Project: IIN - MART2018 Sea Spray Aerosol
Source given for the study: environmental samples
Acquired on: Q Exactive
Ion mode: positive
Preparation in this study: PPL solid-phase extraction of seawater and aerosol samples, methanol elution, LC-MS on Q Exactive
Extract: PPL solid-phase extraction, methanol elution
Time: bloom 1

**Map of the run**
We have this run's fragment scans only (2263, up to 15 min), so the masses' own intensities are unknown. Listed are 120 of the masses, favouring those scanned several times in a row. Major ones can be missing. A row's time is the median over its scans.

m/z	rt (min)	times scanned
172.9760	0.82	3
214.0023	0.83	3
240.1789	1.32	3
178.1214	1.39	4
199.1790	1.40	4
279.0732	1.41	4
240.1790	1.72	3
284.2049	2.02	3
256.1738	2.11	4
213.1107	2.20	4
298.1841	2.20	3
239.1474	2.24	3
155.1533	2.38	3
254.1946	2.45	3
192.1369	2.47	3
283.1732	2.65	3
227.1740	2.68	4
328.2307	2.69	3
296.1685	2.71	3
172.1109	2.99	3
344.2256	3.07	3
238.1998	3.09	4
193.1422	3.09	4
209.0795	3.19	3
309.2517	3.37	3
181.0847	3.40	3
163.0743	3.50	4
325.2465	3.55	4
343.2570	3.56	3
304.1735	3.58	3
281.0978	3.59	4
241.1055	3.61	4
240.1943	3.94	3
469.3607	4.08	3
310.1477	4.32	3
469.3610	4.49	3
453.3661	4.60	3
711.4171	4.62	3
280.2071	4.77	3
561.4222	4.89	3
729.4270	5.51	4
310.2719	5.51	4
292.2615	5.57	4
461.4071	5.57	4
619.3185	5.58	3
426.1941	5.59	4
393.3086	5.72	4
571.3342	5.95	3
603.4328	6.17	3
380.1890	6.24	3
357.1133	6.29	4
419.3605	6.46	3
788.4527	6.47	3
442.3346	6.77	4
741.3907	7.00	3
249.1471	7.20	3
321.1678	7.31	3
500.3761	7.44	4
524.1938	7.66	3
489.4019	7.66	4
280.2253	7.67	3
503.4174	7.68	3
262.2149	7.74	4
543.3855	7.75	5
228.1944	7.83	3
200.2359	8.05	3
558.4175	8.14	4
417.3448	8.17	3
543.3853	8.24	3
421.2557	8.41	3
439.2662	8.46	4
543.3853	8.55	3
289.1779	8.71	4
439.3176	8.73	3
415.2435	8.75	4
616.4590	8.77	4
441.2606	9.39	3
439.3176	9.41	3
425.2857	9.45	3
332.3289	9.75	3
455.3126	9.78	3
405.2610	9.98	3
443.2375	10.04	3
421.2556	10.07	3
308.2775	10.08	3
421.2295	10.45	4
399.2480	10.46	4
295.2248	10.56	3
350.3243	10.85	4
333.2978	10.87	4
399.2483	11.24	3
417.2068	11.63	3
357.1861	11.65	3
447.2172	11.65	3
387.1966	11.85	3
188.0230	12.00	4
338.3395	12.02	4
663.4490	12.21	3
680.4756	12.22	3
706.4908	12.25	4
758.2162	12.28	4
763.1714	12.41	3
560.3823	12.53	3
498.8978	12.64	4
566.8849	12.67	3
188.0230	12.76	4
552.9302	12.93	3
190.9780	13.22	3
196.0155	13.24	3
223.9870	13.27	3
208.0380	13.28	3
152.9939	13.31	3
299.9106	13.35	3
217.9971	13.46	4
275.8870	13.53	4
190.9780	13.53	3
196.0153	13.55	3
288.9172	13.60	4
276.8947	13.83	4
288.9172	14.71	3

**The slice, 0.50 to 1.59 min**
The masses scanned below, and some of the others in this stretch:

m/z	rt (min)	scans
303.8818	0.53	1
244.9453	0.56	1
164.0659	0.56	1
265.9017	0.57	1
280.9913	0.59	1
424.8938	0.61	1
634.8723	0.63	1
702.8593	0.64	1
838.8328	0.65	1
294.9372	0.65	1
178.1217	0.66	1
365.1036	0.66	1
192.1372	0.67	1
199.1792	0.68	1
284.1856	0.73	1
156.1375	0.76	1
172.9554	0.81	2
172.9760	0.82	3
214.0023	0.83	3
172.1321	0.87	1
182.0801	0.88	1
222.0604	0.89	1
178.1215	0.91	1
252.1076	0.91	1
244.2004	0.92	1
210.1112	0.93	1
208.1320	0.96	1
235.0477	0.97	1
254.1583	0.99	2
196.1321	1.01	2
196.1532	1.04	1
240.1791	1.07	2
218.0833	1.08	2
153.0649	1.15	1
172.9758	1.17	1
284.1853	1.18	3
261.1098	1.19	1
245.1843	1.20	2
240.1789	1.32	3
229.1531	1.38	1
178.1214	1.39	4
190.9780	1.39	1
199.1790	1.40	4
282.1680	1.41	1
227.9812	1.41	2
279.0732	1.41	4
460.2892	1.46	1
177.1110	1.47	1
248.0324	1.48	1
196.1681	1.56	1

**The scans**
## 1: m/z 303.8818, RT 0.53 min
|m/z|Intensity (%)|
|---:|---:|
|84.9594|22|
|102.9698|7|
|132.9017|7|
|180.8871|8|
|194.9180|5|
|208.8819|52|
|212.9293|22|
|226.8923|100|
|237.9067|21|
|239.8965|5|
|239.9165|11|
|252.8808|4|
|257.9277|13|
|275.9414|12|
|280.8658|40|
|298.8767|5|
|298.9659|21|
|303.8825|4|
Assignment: Likely inorganic or metal-containing ion. Confidence 0.80.

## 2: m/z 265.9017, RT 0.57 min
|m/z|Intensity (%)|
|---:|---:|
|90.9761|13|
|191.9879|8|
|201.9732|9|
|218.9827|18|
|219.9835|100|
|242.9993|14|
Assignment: Likely inorganic or metal-containing ion. Confidence 0.80.

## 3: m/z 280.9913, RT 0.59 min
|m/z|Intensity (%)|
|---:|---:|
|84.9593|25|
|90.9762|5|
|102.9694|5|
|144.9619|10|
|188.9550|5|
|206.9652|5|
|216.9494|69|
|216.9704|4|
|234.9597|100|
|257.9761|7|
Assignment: Likely inorganic or metal-containing ion. Confidence 0.80.

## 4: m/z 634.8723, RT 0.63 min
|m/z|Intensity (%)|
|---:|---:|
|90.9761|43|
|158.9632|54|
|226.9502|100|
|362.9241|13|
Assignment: Likely salt cluster ion. Confidence 0.80.

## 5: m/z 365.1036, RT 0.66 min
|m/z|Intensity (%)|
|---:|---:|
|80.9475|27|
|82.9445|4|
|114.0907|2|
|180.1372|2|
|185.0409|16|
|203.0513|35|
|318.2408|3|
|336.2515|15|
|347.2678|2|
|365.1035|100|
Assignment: Ion formula probably C12H22NaO11+. Confidence 0.87.
Annotated peaks: 365.1035: C12H22NaO11+ precursor; 203.0513: C6H12NaO6+ (loss of C6H10O5); 185.0409: C6H10NaO5+ (loss of C6H12O6)

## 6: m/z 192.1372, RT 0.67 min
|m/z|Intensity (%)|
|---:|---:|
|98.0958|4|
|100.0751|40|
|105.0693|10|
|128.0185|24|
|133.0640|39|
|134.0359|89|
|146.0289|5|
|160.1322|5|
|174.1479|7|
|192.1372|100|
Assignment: Composition C12H18NO+; not identified further. A better scan would help confirm this.

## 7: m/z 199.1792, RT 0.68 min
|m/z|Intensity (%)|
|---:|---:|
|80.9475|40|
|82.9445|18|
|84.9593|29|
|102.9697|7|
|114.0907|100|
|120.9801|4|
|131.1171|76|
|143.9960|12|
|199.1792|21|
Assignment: Ion formula probably C11H23N2O+. This spectrum alone may not be enough to confirm it. Confidence 0.83.
Annotated peaks: 199.1792: C11H23N2O+ precursor; 131.1171: C6H15N2O+ (loss of C5H8); 114.0907: C6H12NO+ (loss of C5H11N)
Possible structures for C11H22N2O [M+H]+ (probability): CC(=O)NCCCCNC1CCCC1, p=0.12; something else, p=0.88

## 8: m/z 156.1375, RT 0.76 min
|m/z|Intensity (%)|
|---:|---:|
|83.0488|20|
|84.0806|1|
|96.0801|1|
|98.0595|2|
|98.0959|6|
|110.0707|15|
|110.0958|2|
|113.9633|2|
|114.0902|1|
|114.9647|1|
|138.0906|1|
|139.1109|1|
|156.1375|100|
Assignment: Ion C9H18NO+, likely [M+H]+ of C9H17NO; structure open. A better scan would help confirm this. Confidence 0.82.
Annotated peaks: 156.1375: C9H18NO+ precursor; 139.1109: C9H15O+ (loss of NH3); 114.0902: C6H12NO+ (loss of C3H6); 110.0958: C7H12N+ (loss of C2H6O); 98.0959: C6H12N+ (loss of C3H6O); 98.0595: C5H8NO+ (loss of C4H10); 96.0801: C6H10N+ (loss of C3H8O); 84.0806: C5H10N+ (loss of C4H8O); 83.0488: C5H7O+ (loss of C4H11N)
Possible structures for C9H17NO [M+H]+ (probability): 3-methyl-N-(2-methylpropyl)but-2-enamide, CC(C)=CC(=O)NCC(C)C, p=0.21; Triacetonamine, CC1(C)CC(=O)CC(C)(C)N1, p=0.09; something else, p=0.70

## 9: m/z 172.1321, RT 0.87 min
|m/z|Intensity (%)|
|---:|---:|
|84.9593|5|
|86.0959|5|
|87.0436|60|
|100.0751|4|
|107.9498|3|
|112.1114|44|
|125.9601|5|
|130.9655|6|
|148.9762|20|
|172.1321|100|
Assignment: Ion C9H18NO2+, likely [M+H]+ of C9H17NO2; structure open. Confidence 0.98.
Annotated peaks: 172.1321: C9H18NO2+ precursor; 112.1114: C7H14N+ (loss of C2H4O2); 100.0751: C5H10NO+ (loss of C4H8O); 87.0436: C4H7O2+ (loss of C5H11N); 86.0959: C5H12N+ (loss of C4H6O2)
Possible structures for C9H17NO2 [M+H]+ (probability): 2-piperidin-1-ylethyl acetate, CC(=O)OCCN1CCCCC1, p=0.13; something else, p=0.87

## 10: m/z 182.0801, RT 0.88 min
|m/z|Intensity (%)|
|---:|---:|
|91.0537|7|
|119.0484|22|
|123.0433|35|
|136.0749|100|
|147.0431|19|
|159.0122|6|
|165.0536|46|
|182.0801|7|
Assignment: Putatively Tyrosine (C9H11NO3, [M+H]+): NC(Cc1ccc(O)cc1)C(=O)O.
Annotated peaks: 182.0801: C9H12NO3+ precursor; 165.0536: C9H9O3+ (loss of NH3); 147.0431: C9H7O2+ (loss of H2O + NH3); 136.0749: C8H10NO+ (loss of CH2O2); 123.0433: C7H7O2+ (loss of C2H5NO); 119.0484: C8H7O+ (loss of CH5NO2); 91.0537: C7H7+ (loss of C2H5NO3)

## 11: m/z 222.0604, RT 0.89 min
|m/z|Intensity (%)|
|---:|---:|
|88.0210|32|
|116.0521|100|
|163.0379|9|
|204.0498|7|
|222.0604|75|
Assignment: Ion C8H16NO2S2+, likely [M+H]+ of C8H15NO2S2; structure open. Confidence 0.99. Class: Carboxylic acids and derivatives.
Annotated peaks: 222.0604: C8H16NO2S2+ precursor; 204.0498: C8H14NOS2+ (loss of H2O); 116.0521: C5H10NS+ (loss of C3H6O2S); 88.0210: C3H6NS+ (loss of C5H10O2S)
Possible structures for C8H15NO2S2 [M+H]+ (probability): 3-(diethylcarbamothioylsulfanyl)propanoic acid, CCN(CC)C(=S)SCCC(=O)O, p=0.48; something else, p=0.52

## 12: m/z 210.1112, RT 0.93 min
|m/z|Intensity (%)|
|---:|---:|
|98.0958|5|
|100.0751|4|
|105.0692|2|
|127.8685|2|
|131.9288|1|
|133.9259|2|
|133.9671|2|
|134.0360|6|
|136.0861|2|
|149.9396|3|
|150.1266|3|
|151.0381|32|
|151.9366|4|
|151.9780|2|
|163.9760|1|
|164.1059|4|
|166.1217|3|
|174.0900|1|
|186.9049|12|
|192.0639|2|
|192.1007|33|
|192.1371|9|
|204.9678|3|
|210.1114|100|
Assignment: Composition C11H16NO3+; not identified further. Confidence 0.98.
Annotated peaks: 210.1114: C11H16NO3+ precursor; 192.1007: C11H14NO2+ (loss of H2O); 174.0900: C11H12NO+ (loss of 2 H2O); 166.1217: C10H16NO+ (loss of CO2); 164.1059: C10H14NO+ (loss of CH2O2); 151.0381: C8H7O3+ (loss of C3H9N); 134.0360: C8H6O2+•; 105.0692: C8H9+ (loss of C3H7NO3); 100.0751: C5H10NO+ (loss of C6H6O2); 98.0958: C6H12N+ (loss of C5H4O3)

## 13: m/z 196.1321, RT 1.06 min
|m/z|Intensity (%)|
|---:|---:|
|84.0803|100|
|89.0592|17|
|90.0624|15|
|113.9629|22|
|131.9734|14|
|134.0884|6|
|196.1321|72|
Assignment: Composition C11H18NO2+; not identified further. Confidence 0.98.
Annotated peaks: 196.1321: C11H18NO2+ precursor; 84.0803: C5H10N+ (loss of C6H8O2)

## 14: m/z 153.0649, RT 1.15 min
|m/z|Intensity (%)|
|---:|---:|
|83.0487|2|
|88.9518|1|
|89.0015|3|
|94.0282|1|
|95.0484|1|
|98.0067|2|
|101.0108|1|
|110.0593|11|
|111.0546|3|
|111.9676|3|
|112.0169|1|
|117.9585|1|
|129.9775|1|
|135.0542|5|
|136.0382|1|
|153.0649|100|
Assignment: Ion C7H9N2O2+, likely [M+H]+ of C7H8N2O2; structure open. Confidence 0.86.
Annotated peaks: 153.0649: C7H9N2O2+ precursor; 136.0382: C7H6NO2+ (loss of NH3); 135.0542: C7H7N2O+ (loss of H2O); 111.0546: C5H7N2O+ (loss of C2H2O); 110.0593: C6H8NO+ (loss of HNCO); 95.0484: C6H7O+ (loss of CH2N2O); 94.0282: C5H4NO+ (loss of C2H5NO); 83.0487: C5H7O+ (loss of C2H2N2O)

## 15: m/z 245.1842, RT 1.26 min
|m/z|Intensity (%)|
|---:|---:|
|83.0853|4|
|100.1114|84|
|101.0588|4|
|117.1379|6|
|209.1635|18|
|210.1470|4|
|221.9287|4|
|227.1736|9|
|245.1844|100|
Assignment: Ion C12H25N2O3+, likely [M+H]+ of C12H24N2O3; structure open. Confidence 0.97.
Annotated peaks: 245.1844: C12H25N2O3+ precursor; 227.1736: C12H23N2O2+ (loss of H2O); 210.1470: C12H20NO2+ (loss of H2O + NH3); 209.1635: C12H21N2O+ (loss of 2 H2O); 117.1379: C6H17N2+ (loss of C6H8O3); 101.0588: C5H9O2+ (loss of C7H16N2O); 100.1114: C6H14N+ (loss of C6H11NO3); 83.0853: C6H11+ (loss of C6H14N2O3)
Possible structures for C12H24N2O3 [M+H]+ (probability): 6-(6-aminohexylamino)-6-oxohexanoic acid, NCCCCCCNC(=O)CCCCC(=O)O (in silico), p=0.22; something else, p=0.78

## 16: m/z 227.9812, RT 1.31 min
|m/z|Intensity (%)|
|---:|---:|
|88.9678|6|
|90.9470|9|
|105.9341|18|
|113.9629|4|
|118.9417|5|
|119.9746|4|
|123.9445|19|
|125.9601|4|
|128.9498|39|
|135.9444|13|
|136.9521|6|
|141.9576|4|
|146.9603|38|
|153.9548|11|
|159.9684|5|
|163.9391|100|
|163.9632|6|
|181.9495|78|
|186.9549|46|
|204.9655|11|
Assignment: Likely inorganic or metal-containing ion. Confidence 0.80.

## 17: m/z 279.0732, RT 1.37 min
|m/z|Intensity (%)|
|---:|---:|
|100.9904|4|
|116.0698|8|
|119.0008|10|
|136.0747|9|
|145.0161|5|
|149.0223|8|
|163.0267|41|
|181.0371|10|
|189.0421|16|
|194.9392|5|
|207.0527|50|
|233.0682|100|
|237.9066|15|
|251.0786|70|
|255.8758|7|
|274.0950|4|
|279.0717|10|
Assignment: Likely metal adduct ion. Confidence 0.60.

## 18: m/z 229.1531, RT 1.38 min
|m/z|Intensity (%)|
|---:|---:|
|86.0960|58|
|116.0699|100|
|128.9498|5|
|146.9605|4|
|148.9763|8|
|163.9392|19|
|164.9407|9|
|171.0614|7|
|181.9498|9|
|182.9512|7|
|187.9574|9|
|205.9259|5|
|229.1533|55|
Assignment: Ion C11H21N2O3+, likely [M+H]+ of C11H20N2O3; structure open. Confidence 0.97. Class: Carboxylic acids and derivatives.
Annotated peaks: 229.1533: C11H21N2O3+ precursor; 116.0699: C5H10NO2+ (loss of C6H11NO); 86.0960: C5H12N+ (loss of C6H9NO3)
Possible structures for C11H20N2O3 [M+H]+ (probability): Leucylproline, CC(C)CC(N)C(=O)N1CCCC1C(=O)O, p=0.35; H-Ile-Pro-OH, CCC(C)C(N)C(=O)N1CCCC1C(=O)O, p=0.15; something else, p=0.50

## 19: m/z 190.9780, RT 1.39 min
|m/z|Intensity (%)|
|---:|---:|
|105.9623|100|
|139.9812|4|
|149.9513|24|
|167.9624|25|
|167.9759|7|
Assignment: Likely inorganic or metal-containing ion. Confidence 0.80.

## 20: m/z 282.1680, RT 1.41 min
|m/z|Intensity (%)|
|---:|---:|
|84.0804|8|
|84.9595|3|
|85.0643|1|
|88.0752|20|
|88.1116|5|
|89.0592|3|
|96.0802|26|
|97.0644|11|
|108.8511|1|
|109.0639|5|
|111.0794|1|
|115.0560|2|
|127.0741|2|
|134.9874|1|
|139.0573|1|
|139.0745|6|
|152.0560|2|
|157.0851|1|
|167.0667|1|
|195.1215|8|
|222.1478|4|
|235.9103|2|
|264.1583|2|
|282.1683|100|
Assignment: Composition C15H24NO4+; not identified further. Confidence 0.99.
Annotated peaks: 282.1683: C15H24NO4+ precursor; 264.1583: C15H22NO3+ (loss of H2O); 222.1478: C13H20NO2+ (loss of C2H4O2); 157.0851: C8H13O3+ (loss of C7H11NO); 139.0745: C8H11O2+ (loss of C7H13NO2); 127.0741: C7H11O2+ (loss of C8H13NO2); 111.0794: C7H11O+ (loss of C8H13NO3); 109.0639: C7H9O+ (loss of C8H15NO3); 97.0644: C6H9O+ (loss of C9H15NO3); 96.0802: C6H10N+ (loss of C9H14O4); 88.1116: C5H14N+ (loss of C10H10O4); 88.0752: C4H10NO+ (loss of C11H14O3); 85.0643: C5H9O+ (loss of C10H15NO3); 84.0804: C5H10N+ (loss of C10H14O4)

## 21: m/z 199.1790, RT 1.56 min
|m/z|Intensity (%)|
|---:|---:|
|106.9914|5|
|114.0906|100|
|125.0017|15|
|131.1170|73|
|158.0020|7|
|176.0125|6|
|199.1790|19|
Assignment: Ion C11H23N2O+, likely [M+H]+ of C11H22N2O; structure open. Confidence 0.95.
Annotated peaks: 199.1790: C11H23N2O+ precursor; 131.1170: C6H15N2O+ (loss of C5H8); 114.0906: C6H12NO+ (loss of C5H11N)
Possible structures for C11H22N2O [M+H]+ (probability): CC(=O)NCCCCNC1CCCC1, p=0.16; something else, p=0.84

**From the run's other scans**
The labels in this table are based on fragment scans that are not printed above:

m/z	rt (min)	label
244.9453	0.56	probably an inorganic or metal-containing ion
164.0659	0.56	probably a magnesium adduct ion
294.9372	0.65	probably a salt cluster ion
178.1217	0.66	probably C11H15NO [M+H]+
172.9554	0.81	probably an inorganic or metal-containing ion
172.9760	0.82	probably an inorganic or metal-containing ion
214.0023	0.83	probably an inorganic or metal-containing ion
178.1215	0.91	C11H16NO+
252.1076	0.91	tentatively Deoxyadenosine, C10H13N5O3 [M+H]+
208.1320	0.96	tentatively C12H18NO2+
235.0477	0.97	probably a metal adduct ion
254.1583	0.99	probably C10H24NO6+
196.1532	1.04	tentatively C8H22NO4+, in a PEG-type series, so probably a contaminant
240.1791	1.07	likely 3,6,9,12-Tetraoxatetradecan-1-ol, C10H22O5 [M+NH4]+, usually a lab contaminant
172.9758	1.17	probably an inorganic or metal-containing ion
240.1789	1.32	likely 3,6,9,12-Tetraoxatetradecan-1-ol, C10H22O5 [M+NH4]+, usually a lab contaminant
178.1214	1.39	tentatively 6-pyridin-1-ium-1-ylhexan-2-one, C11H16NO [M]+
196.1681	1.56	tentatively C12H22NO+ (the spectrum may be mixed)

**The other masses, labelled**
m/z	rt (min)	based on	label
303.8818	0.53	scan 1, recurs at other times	probably an inorganic or metal-containing ion (perhaps background, or a peak's tail)
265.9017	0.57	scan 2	probably an inorganic or metal-containing ion
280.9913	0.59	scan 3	probably an inorganic or metal-containing ion
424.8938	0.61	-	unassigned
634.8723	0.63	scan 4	probably a salt cluster ion
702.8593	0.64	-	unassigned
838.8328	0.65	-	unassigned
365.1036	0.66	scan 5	tentatively C12H22NaO11+
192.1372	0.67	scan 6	probably C12H18NO+
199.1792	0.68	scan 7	tentatively C11H23N2O+
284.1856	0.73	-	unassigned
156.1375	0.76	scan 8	probably C9H17NO [M+H]+
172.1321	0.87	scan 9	probably C9H17NO2 [M+H]+
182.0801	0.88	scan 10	putatively Tyrosine, C9H11NO3 [M+H]+
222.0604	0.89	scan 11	probably C8H15NO2S2 [M+H]+
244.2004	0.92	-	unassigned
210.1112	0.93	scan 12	C11H16NO3+
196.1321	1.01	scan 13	C11H18NO2+
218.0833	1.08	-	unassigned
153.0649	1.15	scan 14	probably C7H8N2O2 [M+H]+
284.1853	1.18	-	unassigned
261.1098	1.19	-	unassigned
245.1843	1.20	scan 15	probably C12H24N2O3 [M+H]+
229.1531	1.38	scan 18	probably C11H20N2O3 [M+H]+
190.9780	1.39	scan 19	probably an inorganic or metal-containing ion
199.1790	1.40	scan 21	probably C11H22N2O [M+H]+
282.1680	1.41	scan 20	C15H24NO4+
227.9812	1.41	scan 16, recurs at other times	probably an inorganic or metal-containing ion (perhaps background, or a peak's tail)
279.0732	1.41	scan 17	probably a metal adduct ion
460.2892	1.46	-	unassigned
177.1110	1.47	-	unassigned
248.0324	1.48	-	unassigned